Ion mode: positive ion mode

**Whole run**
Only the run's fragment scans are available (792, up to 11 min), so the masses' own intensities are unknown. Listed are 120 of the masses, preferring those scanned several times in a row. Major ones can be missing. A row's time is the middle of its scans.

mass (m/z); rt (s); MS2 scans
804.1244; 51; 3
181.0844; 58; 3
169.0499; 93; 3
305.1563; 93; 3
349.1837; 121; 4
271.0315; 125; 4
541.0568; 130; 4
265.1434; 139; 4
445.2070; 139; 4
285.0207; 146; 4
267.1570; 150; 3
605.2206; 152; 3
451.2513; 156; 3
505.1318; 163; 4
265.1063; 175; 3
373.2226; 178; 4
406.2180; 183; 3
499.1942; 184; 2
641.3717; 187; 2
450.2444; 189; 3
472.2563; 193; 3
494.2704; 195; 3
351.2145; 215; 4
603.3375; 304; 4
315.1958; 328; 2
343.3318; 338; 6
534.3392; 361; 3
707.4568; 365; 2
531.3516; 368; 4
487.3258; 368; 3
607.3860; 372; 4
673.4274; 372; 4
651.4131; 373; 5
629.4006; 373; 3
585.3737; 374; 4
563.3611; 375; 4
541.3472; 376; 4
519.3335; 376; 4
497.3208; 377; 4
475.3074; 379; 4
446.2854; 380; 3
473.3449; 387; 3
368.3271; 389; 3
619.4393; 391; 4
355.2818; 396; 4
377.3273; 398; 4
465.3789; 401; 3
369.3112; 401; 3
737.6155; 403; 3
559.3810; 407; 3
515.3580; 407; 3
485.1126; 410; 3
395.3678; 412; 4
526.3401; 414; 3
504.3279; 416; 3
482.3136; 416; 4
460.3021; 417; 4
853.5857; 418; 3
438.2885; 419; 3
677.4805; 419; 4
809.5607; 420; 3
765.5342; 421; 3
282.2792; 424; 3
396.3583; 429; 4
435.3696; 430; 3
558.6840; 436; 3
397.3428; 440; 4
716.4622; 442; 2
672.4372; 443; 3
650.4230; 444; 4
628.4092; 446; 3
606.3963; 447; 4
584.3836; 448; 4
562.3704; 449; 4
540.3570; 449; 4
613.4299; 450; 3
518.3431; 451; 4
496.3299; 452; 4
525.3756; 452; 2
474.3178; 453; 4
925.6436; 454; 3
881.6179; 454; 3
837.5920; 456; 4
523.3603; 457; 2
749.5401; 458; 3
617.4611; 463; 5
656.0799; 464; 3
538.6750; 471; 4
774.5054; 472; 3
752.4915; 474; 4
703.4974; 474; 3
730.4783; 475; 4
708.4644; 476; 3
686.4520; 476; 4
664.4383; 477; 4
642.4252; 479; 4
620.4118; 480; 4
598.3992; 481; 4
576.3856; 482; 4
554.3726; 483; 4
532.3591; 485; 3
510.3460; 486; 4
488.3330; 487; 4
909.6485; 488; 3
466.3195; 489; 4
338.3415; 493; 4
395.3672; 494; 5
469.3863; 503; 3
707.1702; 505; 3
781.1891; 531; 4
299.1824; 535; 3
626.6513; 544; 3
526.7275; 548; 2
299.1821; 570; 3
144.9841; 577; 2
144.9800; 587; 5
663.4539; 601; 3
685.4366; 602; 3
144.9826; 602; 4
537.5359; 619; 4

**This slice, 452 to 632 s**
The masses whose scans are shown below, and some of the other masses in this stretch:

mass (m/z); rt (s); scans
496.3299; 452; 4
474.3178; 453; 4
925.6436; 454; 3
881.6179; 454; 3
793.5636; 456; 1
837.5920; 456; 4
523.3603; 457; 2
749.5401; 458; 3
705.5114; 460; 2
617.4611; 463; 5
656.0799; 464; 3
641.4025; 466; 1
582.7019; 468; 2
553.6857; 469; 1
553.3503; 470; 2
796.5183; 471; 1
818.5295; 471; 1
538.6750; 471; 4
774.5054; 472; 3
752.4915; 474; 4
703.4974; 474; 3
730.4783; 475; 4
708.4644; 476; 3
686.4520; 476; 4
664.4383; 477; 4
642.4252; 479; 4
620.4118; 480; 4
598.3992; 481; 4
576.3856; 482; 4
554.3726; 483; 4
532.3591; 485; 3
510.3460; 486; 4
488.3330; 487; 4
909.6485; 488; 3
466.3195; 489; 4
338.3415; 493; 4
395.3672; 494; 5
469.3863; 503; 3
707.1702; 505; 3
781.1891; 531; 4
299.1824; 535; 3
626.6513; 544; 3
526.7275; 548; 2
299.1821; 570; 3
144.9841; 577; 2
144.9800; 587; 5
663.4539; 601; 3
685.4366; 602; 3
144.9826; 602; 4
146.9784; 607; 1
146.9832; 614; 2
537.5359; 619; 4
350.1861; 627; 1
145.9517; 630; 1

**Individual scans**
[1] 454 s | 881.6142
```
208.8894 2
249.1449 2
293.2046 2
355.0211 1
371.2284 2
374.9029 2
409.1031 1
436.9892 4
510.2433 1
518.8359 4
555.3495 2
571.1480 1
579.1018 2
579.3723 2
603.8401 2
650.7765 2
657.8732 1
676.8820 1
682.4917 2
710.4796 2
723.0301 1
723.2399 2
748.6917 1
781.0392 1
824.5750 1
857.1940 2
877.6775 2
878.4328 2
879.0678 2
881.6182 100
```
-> Ion formula probably C44H90NaO15+. This ion alone may not settle the call.

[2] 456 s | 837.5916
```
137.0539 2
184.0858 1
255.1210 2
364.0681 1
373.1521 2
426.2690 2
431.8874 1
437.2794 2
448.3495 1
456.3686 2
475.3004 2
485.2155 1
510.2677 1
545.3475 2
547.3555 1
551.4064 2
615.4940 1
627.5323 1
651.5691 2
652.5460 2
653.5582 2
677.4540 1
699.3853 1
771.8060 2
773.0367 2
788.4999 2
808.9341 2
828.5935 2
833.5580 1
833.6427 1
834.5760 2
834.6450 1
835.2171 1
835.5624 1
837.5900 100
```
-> Ion formula probably C42H86NaO14+. This ion alone may not settle the call.

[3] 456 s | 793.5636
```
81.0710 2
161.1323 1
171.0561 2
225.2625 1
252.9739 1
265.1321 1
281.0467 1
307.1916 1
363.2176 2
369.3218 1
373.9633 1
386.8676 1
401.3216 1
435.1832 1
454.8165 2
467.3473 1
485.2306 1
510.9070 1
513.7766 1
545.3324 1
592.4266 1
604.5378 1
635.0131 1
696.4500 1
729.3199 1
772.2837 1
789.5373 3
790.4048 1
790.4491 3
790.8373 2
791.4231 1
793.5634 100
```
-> Ion formula probably C40H82NaO13+. This ion alone may not settle the call.

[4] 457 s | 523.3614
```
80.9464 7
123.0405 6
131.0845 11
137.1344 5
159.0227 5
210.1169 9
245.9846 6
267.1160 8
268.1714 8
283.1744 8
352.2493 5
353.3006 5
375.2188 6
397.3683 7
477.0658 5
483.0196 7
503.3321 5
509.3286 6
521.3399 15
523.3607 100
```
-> Ion formula probably C28H52NaO7+. This scan alone may not settle the call.

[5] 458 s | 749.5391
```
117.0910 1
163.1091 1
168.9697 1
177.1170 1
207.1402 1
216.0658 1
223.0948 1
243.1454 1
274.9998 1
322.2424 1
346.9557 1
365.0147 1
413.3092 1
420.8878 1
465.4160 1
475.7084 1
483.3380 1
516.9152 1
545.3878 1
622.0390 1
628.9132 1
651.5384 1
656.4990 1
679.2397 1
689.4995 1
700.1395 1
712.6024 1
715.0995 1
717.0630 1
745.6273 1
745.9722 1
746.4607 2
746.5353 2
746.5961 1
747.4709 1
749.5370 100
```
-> Ion formula probably C38H78NaO12+. This ion alone may not settle the call.

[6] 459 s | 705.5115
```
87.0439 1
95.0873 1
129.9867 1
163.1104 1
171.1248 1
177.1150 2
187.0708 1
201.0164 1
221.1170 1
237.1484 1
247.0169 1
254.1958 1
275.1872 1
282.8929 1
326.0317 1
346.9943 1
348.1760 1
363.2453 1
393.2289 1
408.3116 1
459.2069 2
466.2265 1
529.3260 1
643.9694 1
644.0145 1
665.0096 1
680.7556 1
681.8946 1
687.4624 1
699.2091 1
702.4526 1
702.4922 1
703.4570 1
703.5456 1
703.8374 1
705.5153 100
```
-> Ion formula probably C36H74NaO11+. This ion alone may not settle the call.

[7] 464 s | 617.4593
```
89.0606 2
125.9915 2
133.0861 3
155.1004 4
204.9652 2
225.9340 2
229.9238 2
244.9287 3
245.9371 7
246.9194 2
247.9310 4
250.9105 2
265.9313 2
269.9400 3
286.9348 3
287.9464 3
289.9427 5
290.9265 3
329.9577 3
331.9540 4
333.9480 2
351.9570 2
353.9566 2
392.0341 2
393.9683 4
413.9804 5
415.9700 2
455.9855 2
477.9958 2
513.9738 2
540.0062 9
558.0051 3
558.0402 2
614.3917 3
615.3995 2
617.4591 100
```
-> Ion formula probably C32H66NaO9+. This ion alone may not settle the call.

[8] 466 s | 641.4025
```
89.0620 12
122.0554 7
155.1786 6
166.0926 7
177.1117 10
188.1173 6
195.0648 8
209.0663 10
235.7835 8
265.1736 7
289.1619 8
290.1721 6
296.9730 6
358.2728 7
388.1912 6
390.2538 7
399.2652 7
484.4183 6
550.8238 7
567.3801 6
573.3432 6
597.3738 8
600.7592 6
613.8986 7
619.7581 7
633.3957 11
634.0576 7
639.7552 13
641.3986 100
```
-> Ion formula probably C36H58NaO8+.

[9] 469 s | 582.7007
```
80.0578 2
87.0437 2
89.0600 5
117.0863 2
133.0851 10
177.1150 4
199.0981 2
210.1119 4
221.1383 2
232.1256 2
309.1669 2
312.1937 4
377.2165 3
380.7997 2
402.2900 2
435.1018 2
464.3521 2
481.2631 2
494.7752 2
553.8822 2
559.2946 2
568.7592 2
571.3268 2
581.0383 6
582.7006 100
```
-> By mass alone: 89.0600 C4H9O2+, 87.0437 C4H7O2+.

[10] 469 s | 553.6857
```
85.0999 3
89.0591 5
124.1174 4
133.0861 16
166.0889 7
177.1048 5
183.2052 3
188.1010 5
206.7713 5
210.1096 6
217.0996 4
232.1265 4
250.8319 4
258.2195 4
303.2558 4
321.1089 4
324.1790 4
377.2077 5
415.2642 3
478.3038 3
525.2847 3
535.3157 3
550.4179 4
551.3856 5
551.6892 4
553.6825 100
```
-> By mass alone: 133.0861 C6H13O3+, 89.0591 C4H9O2+.

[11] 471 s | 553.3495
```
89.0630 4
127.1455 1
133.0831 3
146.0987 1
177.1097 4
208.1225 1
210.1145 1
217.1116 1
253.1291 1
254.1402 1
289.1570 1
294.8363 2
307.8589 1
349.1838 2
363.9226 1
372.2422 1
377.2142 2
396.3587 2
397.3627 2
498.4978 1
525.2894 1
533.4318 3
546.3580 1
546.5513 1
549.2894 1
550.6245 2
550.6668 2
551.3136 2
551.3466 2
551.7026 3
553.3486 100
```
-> Ion formula probably C32H50NaO6+. This scan alone may not settle the call.

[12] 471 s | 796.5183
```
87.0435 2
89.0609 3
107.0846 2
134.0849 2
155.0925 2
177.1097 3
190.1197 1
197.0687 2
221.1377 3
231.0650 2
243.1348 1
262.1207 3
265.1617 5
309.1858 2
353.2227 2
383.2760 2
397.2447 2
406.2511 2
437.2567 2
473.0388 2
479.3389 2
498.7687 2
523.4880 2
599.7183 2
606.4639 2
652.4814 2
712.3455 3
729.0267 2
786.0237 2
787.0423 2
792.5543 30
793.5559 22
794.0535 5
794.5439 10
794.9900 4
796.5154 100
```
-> By mass alone: 155.0925 C6H11N4O+, 107.0846 C8H11+, 87.0435 C4H7O2+.

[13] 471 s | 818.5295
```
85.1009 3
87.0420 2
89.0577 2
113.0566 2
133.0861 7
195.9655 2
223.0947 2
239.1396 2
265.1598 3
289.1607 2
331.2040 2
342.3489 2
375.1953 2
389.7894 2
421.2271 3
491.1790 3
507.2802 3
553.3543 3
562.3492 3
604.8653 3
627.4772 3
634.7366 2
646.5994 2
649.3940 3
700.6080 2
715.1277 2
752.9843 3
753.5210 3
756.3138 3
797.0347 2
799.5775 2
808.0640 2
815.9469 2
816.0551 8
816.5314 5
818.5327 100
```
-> Ion formula probably C46H77NO9P+. This scan alone may not settle the call.

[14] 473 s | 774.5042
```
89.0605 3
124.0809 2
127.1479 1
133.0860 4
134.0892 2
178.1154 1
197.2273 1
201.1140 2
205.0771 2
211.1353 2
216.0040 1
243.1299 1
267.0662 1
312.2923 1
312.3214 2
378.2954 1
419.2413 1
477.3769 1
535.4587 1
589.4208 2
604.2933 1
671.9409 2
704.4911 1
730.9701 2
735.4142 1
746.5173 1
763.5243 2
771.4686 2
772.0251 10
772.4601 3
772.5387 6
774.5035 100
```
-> By mass alone: 133.0860 C6H13O3+, 127.1479 C9H19+.

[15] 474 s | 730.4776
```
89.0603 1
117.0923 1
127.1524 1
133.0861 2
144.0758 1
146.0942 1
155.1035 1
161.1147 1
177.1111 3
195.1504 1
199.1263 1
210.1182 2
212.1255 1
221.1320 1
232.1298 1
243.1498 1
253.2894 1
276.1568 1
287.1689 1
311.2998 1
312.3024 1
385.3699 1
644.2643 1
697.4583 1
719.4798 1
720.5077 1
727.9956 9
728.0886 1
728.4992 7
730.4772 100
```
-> By mass alone: 144.0758 C5H10N3O2+, 133.0861 C6H13O3+.

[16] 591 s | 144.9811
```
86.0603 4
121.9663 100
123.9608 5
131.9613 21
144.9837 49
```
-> Reads as inorganic or metal-containing ion. (p = 0.80)

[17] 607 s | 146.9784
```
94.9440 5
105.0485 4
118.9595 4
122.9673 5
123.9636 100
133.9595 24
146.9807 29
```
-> Reads as inorganic or metal-containing ion. (p = 0.80)

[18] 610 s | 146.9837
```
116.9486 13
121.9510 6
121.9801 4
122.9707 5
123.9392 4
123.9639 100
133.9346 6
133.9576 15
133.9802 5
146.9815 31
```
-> Reads as inorganic or metal-containing ion. (p = 0.80)

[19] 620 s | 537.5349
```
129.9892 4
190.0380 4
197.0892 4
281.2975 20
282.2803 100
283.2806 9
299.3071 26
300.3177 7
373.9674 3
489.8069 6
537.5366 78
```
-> Ion formula C34H69N2O2+; adduct and structure open. This scan alone may not settle the call.

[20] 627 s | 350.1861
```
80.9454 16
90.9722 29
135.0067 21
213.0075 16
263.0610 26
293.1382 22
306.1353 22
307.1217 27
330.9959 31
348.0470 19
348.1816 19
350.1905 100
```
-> Ion formula probably C21H24N3O2+.

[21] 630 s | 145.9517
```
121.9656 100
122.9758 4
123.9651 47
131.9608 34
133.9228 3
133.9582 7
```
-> Reads as inorganic or metal-containing ion. (p = 0.80)

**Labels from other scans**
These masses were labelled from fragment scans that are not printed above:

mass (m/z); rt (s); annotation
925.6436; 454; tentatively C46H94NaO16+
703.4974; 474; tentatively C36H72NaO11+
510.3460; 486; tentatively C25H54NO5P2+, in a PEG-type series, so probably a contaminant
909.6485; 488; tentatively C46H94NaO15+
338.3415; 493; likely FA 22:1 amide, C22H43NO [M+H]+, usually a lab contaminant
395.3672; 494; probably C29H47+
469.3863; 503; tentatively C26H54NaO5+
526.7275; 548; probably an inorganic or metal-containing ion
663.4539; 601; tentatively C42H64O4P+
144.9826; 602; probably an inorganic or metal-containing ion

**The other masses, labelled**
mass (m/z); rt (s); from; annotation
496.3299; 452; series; likely an ethoxylated polymer, in a series with steps of C2H4O
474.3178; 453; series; likely an ethoxylated polymer, in a series with steps of C2H4O
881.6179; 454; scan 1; tentatively C44H90NaO15+
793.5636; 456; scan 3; tentatively C40H82NaO13+
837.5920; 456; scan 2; tentatively C42H86NaO14+
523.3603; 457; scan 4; tentatively C28H52NaO7+
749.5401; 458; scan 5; tentatively C38H78NaO12+
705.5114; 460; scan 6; tentatively C36H74NaO11+
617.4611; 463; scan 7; tentatively C32H66NaO9+
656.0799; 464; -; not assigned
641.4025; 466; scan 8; tentatively C36H58NaO8+
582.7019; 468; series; likely an ethoxylated polymer, in a series with steps of C2H4O
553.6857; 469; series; likely an ethoxylated polymer, in a series with steps of C2H4O
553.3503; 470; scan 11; tentatively C32H50NaO6+, in a PEG-type series, so probably a contaminant
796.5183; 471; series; likely an ethoxylated polymer, in a series with steps of C2H4O
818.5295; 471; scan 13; tentatively C46H77NO9P+, in a PEG-type series, so probably a contaminant
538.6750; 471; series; likely an ethoxylated polymer, in a series with steps of C2H4O
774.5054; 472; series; likely an ethoxylated polymer, in a series with steps of C2H4O
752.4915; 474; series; likely an ethoxylated polymer, in a series with steps of C2H4O
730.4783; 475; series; likely an ethoxylated polymer, in a series with steps of C2H4O
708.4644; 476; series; likely an ethoxylated polymer, in a series with steps of C2H4O
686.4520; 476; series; likely an ethoxylated polymer, in a series with steps of C2H4O
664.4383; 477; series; likely an ethoxylated polymer, in a series with steps of C2H4O
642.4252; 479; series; likely an ethoxylated polymer, in a series with steps of C2H4O
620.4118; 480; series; likely an ethoxylated polymer, in a series with steps of C2H4O
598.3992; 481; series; likely an ethoxylated polymer, in a series with steps of C2H4O
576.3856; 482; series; likely an ethoxylated polymer, in a series with steps of C2H4O
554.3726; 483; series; likely an ethoxylated polymer, in a series with steps of C2H4O
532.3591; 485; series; likely an ethoxylated polymer, in a series with steps of C2H4O
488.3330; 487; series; likely an ethoxylated polymer, in a series with steps of C2H4O
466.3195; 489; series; likely an ethoxylated polymer, in a series with steps of C2H4O
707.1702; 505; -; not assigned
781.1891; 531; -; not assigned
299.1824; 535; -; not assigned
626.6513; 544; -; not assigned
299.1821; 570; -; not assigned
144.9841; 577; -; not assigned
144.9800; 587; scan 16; probably an inorganic or metal-containing ion
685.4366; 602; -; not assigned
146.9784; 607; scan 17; probably an inorganic or metal-containing ion
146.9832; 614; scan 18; probably an inorganic or metal-containing ion
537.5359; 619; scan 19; probably C34H69N2O2+
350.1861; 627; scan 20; tentatively C21H24N3O2+
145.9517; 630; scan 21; probably an inorganic or metal-containing ion